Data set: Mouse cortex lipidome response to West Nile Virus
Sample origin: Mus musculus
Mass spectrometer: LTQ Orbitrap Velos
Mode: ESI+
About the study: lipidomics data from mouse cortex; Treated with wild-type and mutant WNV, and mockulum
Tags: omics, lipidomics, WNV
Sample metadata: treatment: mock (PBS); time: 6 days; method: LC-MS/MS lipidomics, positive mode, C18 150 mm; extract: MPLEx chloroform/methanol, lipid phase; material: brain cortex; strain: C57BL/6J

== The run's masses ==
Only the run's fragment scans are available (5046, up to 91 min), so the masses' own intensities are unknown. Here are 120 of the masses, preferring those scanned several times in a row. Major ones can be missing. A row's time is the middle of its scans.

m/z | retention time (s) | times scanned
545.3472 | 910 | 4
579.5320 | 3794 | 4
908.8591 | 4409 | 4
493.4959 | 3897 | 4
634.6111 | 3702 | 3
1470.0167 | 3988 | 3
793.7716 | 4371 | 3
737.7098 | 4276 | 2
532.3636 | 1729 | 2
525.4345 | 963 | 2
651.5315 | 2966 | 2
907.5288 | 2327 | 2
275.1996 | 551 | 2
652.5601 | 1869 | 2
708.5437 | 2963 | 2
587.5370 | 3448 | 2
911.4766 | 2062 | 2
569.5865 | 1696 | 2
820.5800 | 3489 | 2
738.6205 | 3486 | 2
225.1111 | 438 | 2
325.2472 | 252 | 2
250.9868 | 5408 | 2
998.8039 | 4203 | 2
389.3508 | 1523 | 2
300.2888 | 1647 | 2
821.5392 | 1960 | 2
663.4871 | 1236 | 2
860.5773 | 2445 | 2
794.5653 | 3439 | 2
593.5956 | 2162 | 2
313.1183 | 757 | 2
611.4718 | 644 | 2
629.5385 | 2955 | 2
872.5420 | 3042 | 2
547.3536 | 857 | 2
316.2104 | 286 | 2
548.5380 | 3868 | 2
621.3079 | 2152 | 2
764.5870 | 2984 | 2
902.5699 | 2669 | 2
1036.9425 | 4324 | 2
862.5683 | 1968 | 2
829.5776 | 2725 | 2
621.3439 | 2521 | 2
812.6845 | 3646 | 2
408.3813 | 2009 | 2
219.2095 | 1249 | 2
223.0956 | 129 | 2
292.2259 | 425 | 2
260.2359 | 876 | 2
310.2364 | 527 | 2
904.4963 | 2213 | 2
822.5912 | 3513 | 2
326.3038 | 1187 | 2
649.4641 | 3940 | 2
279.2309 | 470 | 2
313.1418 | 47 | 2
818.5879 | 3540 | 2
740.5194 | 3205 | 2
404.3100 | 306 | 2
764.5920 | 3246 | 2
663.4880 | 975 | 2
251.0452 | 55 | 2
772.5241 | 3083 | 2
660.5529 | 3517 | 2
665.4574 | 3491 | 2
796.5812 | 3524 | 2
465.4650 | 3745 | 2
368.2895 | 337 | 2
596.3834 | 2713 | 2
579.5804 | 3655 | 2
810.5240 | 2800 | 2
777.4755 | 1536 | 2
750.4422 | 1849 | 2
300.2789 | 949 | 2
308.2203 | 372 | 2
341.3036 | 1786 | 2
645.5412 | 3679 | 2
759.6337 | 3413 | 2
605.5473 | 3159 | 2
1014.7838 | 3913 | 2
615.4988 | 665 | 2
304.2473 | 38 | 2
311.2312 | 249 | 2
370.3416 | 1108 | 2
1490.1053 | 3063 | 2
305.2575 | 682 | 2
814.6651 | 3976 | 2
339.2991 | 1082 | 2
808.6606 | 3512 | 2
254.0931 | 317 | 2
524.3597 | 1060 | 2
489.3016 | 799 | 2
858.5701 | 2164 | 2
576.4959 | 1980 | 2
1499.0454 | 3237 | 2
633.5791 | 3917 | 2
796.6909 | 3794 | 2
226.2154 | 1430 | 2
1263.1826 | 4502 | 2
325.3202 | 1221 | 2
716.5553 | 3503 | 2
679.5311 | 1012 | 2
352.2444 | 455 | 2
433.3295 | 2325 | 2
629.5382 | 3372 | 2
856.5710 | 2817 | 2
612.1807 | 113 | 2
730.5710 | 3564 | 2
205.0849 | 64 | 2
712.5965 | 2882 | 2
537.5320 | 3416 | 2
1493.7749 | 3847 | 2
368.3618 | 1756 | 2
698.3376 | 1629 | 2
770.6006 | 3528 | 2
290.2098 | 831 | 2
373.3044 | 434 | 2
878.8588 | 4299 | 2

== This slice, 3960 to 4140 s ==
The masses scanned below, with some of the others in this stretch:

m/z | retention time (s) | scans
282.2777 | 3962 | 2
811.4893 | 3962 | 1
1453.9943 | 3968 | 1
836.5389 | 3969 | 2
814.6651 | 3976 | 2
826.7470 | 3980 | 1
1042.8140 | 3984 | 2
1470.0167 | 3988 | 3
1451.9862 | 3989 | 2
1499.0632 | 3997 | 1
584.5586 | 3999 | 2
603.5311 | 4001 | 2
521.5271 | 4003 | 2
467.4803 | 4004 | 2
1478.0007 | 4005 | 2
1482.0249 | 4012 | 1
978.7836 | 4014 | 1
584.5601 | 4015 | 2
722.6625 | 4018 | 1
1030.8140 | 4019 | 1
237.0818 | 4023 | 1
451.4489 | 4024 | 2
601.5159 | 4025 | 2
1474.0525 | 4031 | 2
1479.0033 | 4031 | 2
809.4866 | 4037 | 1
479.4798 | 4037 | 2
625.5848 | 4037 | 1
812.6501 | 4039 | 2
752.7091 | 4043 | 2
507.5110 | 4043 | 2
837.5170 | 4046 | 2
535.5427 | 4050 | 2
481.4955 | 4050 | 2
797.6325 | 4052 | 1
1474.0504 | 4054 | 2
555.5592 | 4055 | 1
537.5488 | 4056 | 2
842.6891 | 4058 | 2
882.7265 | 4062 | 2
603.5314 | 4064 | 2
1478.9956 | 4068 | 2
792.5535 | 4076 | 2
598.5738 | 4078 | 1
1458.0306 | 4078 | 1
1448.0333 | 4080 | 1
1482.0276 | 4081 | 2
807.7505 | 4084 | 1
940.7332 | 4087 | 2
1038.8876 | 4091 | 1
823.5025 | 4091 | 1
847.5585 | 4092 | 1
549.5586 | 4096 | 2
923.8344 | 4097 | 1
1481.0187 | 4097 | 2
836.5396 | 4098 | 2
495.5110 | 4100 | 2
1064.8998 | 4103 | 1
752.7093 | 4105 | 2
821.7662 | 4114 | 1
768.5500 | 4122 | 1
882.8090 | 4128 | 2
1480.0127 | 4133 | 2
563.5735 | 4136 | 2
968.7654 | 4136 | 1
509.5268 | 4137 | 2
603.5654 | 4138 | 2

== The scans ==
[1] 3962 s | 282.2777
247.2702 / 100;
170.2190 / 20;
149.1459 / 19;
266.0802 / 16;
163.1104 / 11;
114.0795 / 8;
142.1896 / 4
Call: Ion formula probably C18H36NO+. Much of the strong signal is not assigned to this ion.

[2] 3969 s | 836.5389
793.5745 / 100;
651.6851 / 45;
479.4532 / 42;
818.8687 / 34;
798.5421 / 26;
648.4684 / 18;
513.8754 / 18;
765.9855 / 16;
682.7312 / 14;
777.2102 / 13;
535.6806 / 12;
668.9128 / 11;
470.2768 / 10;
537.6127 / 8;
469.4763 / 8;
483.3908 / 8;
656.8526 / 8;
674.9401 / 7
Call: Composition C46H79NO10P+; not identified further. This scan alone may not settle the call.

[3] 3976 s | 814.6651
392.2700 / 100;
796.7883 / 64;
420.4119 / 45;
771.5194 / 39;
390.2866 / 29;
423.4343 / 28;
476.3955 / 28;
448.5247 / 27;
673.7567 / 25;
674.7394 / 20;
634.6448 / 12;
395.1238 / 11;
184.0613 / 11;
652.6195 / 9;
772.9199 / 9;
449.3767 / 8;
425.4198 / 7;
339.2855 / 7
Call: Ion formula probably C47H93NO7P+.

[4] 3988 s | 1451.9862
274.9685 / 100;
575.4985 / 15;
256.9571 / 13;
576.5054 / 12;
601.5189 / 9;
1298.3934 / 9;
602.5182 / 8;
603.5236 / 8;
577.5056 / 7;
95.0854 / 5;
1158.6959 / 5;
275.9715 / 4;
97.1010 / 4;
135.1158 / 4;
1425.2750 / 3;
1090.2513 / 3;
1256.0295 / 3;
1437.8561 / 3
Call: Likely formula C79H146O17P2 ([M+Na]+, ion C79H146NaO17P2+). This scan alone may not settle the call.
Annotated peaks:
95.0854 = C7H11+
274.9685 = C3H10NaO9P2+

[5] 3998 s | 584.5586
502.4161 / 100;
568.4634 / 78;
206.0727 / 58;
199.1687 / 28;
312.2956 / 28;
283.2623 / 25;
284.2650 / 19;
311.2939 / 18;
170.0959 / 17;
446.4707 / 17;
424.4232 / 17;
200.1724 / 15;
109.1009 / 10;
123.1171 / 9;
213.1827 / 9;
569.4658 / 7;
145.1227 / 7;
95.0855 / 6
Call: Ion formula probably C36H74NO4+. This scan alone may not settle the call. Much of the strong signal is not assigned to this ion.

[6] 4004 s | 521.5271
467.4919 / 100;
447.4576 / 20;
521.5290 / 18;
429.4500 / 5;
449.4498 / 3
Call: Likely inorganic or metal-containing ion. This scan alone may not settle the call.

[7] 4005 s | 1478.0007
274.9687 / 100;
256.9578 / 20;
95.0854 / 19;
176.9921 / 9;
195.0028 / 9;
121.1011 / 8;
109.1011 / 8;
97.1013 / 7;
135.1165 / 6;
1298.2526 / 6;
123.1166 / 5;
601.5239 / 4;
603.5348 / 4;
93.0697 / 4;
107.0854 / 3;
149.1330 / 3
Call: Small ions: 135.1165 C10H15+, 121.1011 C9H13+, 109.1011 C8H13+, 97.1013 C7H13+, 95.0854 C7H11+. No confident formula. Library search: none.

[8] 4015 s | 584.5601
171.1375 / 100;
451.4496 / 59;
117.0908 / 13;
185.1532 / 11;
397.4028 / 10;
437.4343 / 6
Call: [M+NH4]+ of C36H70O4; a weak lead is FAHFA 36:0, CCCCCCCCCCCCCCCCCC(=O)OC(CCCCCCCCC)CCCCCCCC(=O)O or something close to it. This scan alone may not settle the call.
Annotated peaks:
117.0908 = C6H13O2+
171.1375 = C10H19O2+
185.1532 = C11H21O2+
397.4028 = C26H53O2+ (C10H21NO2 lost)
437.4343 = C29H57O2+ (C7H17NO2 lost)
451.4496 = C30H59O2+ (C6H15NO2 lost)

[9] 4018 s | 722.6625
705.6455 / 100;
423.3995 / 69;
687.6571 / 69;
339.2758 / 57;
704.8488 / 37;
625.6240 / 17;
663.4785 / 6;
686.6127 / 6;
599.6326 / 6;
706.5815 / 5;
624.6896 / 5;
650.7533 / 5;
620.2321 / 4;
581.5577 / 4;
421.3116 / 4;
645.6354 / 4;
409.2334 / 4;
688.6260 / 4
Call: Composition C45H88NO5+; not identified further. This scan alone may not settle the call.

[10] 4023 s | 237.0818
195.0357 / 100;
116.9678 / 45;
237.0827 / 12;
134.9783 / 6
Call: Likely inorganic or metal-containing ion.

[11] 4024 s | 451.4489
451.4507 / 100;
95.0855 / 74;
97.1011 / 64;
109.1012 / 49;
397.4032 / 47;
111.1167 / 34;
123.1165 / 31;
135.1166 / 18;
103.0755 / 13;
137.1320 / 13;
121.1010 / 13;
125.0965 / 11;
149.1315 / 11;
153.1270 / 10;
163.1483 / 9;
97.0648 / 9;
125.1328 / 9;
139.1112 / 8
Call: Candidate ion formulas, none certain: C30H59O2+ 0.89. Assuming C30H59O2+: fragment formulas: 397.4032 C26H53O2+, 163.1483 C12H19+, 153.1270 C10H17O+, 149.1315 C11H17+, 139.1112 C9H15O+, 137.1320 C10H17+, 135.1166 C10H15+, 125.1328 C9H17+, 125.0965 C8H13O+, 123.1165 C9H15+, 121.1010 C9H13+, 111.1167 C8H15+, 109.1012 C8H13+, 103.0755 C5H11O2+, 97.1011 C7H13+, 97.0648 C6H9O+, 95.0855 C7H11+. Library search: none.

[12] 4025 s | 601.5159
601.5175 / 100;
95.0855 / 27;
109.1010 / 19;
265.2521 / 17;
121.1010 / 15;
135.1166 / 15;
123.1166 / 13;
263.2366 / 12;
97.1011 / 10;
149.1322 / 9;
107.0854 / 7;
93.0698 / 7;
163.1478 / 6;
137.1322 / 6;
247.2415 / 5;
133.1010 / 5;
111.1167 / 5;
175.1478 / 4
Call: Likely formula C39H70O5 ([M+H-H2O]+, ion C39H69O4+).
Annotated peaks:
93.0698 = C7H9+
95.0855 = C7H11+
97.1011 = C7H13+
107.0854 = C8H11+
109.1010 = C8H13+
111.1167 = C8H15+
121.1010 = C9H13+
123.1166 = C9H15+
133.1010 = C10H13+
135.1166 = C10H15+
137.1322 = C10H17+
149.1322 = C11H17+
163.1478 = C12H19+
175.1478 = C13H19+
247.2415 = C18H31+
263.2366 = C18H31O+
265.2521 = C18H33O+
601.5175 = C39H69O4+ (precursor)

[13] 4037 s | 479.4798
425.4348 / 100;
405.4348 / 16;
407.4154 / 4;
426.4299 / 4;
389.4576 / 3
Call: Ion formula probably C32H63O2+. This scan alone may not settle the call.
Annotated peaks:
425.4348 = C28H57O2+ (C4H6 lost)

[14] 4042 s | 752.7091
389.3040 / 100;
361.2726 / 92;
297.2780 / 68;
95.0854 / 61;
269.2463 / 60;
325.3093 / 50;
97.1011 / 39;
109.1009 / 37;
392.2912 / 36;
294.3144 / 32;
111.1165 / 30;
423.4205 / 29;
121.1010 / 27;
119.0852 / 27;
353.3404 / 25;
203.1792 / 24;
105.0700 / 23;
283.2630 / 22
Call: Ion formula probably C47H94NO5+. This scan alone may not settle the call.
Annotated peaks:
95.0854 = C7H11+
97.1011 = C7H13+
105.0700 = C8H9+
109.1009 = C8H13+
111.1165 = C8H15+
119.0852 = C9H11+
121.1010 = C9H13+
203.1792 = C15H23+
269.2463 = C17H33O2+
283.2630 = C18H35O2+
294.3144 = C20H40N+
297.2780 = C19H37O2+
325.3093 = C21H41O2+
353.3404 = C23H45O2+
361.2726 = C23H37O3+
389.3040 = C25H41O3+
423.4205 = C28H55O2+

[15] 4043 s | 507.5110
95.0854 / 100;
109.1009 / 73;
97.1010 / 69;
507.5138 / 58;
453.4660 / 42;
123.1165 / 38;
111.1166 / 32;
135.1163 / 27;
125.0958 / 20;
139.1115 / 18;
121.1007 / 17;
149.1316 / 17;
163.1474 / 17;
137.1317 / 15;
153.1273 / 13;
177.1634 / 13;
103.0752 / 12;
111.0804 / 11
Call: Ion formula probably C34H67O2+.
Annotated peaks:
95.0854 = C7H11+
97.1010 = C7H13+
103.0752 = C5H11O2+
109.1009 = C8H13+
111.0804 = C7H11O+
111.1166 = C8H15+
121.1007 = C9H13+
123.1165 = C9H15+
125.0958 = C8H13O+
135.1163 = C10H15+
137.1317 = C10H17+
139.1115 = C9H15O+
149.1316 = C11H17+
153.1273 = C10H17O+
163.1474 = C12H19+
177.1634 = C13H21+
453.4660 = C30H61O2+ (C4H6 lost)
507.5138 = C34H67O2+ (precursor)

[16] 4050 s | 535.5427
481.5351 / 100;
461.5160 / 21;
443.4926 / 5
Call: Likely inorganic or metal-containing ion.

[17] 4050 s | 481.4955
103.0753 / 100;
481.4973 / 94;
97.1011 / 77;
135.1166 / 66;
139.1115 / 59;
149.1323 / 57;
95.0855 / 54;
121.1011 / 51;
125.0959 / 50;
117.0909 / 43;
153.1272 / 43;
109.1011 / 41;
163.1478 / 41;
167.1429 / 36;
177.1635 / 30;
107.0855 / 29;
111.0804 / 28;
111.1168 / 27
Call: Ion formula probably C32H65O2+. Likely class: Fatty Acyls.
Annotated peaks:
95.0855 = C7H11+
97.1011 = C7H13+
103.0753 = C5H11O2+
107.0855 = C8H11+
109.1011 = C8H13+
111.0804 = C7H11O+
111.1168 = C8H15+
117.0909 = C6H13O2+
121.1011 = C9H13+
125.0959 = C8H13O+
135.1166 = C10H15+
139.1115 = C9H15O+
149.1323 = C11H17+
153.1272 = C10H17O+
163.1478 = C12H19+
167.1429 = C11H19O+
177.1635 = C13H21+
481.4973 = C32H65O2+ (precursor)

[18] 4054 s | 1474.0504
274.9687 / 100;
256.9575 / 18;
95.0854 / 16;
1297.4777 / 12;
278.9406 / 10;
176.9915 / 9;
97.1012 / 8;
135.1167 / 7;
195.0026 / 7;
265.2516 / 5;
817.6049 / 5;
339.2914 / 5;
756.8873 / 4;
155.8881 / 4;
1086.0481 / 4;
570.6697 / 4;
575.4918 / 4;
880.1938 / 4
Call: Small ions: 135.1167 C10H15+, 97.1012 C7H13+, 95.0854 C7H11+. No confident formula. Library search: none.

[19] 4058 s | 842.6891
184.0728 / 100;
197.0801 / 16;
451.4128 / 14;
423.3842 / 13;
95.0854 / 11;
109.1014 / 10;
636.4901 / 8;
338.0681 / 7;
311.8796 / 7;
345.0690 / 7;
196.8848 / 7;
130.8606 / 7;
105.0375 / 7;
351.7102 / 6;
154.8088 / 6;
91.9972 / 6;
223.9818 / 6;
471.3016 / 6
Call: Small ions: 109.1014 C8H13+, 95.0854 C7H11+. No confident formula. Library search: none.

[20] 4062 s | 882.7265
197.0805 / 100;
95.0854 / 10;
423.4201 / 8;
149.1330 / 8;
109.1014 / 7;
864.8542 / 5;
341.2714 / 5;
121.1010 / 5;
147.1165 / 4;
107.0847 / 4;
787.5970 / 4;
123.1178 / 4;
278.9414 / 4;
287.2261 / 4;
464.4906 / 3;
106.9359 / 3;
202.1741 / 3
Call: [M+NH4]+ of C59H92O4, probably Ubiquinol, COc1c(O)c(C)c(CC=C(C)CCC=C(C)CCC=C(C)CCC=C(C)CCC=C(C)CCC=C(C)CCC=C(C)CCC=C(C)CCC=C(C)CCC=C(C)C)c(O)c1OC.
Chance of each structure for C59H92O4 [M+NH4]+:
Ubiquinol, COc1c(O)c(C)c(CC=C(C)CCC=C(C)CCC=C(C)CCC=C(C)CCC=C(C)CCC=C(C)CCC=C(C)CCC=C(C)CCC=C(C)CCC=C(C)C)c(O)c1OC (72%)
other (28%)
Annotated peaks:
95.0854 = C7H11+
107.0847 = C8H11+
109.1014 = C8H13+
121.1010 = C9H13+
147.1165 = C11H15+
149.1330 = C11H17+
197.0805 = C10H13O4+ (*Cc1c(C)c(O)c(OC)c(OC)c1O)
423.4201 = C28H55O2+

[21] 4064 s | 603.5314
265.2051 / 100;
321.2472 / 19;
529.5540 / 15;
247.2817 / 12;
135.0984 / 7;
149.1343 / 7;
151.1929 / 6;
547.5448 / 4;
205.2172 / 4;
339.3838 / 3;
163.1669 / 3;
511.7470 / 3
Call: Ion formula probably C39H71O4+.

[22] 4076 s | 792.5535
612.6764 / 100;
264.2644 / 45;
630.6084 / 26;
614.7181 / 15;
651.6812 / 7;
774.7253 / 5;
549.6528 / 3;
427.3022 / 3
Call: Composition C45H79NO8P+; not identified further. This scan alone may not settle the call. Much of the strong signal is not assigned to this ion.

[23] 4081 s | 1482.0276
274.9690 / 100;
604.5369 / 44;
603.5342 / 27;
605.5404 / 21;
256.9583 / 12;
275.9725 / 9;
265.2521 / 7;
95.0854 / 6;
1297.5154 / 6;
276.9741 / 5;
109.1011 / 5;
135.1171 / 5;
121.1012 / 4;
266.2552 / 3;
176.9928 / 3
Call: Ion formula probably C81H150NaO17P2+. What was isolated is the M+2 isotope of that ion.

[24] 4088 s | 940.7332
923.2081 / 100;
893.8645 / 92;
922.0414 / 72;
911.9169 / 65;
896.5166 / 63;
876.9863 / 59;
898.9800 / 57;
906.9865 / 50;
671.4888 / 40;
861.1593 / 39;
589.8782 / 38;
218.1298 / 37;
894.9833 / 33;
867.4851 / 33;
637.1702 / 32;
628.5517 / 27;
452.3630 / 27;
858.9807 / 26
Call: Ion formula probably C61H98NO6+.

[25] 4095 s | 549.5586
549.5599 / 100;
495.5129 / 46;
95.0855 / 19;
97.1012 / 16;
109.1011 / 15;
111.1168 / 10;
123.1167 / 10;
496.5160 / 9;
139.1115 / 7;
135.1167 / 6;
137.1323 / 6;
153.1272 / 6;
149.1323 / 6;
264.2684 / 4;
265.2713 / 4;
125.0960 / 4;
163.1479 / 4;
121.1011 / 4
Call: Ion formula probably C37H73O2+. This scan alone may not settle the call.
Annotated peaks:
95.0855 = C7H11+
97.1012 = C7H13+
109.1011 = C8H13+
111.1168 = C8H15+
121.1011 = C9H13+
123.1167 = C9H15+
125.0960 = C8H13O+
135.1167 = C10H15+
137.1323 = C10H17+
139.1115 = C9H15O+
149.1323 = C11H17+
153.1272 = C10H17O+
163.1479 = C12H19+
495.5129 = C33H67O2+ (C4H6 lost)
549.5599 = C37H73O2+ (precursor)

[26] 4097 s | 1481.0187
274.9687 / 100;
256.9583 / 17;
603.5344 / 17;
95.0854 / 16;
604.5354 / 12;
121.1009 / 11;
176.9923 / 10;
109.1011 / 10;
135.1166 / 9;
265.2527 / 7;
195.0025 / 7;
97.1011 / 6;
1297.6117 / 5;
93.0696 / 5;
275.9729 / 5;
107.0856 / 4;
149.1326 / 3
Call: A weak lead: CL 72:4, C81H150O17P2, [M+Na]+. What was isolated is the M+1 isotope of that ion.

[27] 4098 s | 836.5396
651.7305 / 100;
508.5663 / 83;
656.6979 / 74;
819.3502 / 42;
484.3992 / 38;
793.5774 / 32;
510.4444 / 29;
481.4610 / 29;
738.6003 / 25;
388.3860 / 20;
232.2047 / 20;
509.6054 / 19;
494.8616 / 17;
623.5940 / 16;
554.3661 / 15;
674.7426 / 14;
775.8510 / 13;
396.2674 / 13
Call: Ion formula probably C46H79NO10P+.

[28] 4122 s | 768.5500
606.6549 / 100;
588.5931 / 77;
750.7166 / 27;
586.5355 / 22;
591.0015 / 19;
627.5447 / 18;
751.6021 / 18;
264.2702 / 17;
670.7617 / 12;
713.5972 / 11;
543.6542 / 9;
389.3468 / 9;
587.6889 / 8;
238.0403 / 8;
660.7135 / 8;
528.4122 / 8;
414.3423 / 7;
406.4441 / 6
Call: Ion formula probably C43H79NO8P+.

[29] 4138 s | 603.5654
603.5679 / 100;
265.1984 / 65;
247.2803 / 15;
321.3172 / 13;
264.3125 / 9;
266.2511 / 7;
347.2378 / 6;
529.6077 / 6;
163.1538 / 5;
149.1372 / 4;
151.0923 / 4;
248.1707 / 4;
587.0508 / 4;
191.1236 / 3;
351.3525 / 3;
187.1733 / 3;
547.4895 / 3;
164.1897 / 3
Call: Ion formula probably C38H76NaO3+. Another ion of the same compound would help confirm this.

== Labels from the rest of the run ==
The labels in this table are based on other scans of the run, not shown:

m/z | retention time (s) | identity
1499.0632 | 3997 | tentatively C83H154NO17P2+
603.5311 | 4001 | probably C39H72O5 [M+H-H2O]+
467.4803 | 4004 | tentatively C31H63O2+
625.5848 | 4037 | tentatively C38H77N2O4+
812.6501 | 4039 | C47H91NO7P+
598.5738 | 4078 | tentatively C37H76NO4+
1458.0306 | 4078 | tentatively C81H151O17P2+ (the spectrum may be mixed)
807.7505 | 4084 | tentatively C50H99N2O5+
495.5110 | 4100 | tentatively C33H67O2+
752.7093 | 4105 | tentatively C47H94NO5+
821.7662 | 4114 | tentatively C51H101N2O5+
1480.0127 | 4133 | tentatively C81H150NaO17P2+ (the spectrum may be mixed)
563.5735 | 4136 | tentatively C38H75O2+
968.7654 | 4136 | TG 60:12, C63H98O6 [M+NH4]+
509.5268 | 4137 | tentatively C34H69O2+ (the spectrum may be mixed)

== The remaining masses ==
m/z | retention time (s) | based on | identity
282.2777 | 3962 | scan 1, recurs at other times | tentatively C18H36NO+ (the spectrum may be mixed) (perhaps background, or a peak's tail)
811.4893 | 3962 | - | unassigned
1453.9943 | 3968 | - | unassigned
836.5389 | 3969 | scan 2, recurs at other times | probably C46H79NO10P+ (perhaps background, or a peak's tail)
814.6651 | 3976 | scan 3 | tentatively C47H93NO7P+
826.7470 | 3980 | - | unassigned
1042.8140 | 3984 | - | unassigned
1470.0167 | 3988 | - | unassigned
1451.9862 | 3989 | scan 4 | probably C79H146O17P2 [M+Na]+
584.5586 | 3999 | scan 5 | tentatively C36H74NO4+ (the spectrum may be mixed)
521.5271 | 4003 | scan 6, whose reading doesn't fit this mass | unassigned
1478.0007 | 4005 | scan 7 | unassigned
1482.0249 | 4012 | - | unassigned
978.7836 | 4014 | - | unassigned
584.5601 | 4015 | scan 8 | tentatively FAHFA 36:0 or an isomer, C36H70O4 [M+NH4]+
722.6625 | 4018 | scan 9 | probably C45H88NO5+
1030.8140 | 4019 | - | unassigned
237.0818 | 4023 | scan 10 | probably an inorganic or metal-containing ion
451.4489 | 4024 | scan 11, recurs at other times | unassigned (perhaps background, or a peak's tail)
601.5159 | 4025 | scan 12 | probably C39H70O5 [M+H-H2O]+
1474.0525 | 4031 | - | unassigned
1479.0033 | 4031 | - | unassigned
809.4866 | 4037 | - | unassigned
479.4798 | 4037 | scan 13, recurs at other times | tentatively C32H63O2+ (perhaps background, or a peak's tail)
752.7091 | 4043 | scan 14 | tentatively C47H94NO5+
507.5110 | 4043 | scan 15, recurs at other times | tentatively C34H67O2+ (perhaps background, or a peak's tail)
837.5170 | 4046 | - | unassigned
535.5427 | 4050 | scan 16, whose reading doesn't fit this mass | unassigned
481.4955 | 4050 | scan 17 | tentatively C32H65O2+
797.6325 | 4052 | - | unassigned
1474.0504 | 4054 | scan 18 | unassigned
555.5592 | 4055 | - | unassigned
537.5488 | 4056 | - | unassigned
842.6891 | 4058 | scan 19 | unassigned
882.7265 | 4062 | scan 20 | likely Ubiquinol, C59H92O4 [M+NH4]+
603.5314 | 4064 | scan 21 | tentatively C39H71O4+
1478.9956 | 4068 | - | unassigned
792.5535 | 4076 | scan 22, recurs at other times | probably C45H79NO8P+ (the spectrum may be mixed) (perhaps background, or a peak's tail)
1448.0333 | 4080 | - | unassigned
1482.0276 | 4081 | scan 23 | perhaps an isotope peak of C81H150NaO17P2+
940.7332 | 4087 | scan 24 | tentatively C61H98NO6+
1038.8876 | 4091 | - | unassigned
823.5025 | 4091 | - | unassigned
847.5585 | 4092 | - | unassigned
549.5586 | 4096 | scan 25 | tentatively C37H73O2+
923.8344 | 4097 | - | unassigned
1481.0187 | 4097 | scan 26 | perhaps an isotope peak of C81H150NaO17P2+
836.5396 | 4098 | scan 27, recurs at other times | tentatively C46H79NO10P+ (perhaps background, or a peak's tail)
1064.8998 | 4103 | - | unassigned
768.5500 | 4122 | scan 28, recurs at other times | tentatively C43H79NO8P+ (perhaps background, or a peak's tail)
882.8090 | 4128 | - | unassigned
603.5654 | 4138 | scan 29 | tentatively C38H76NaO3+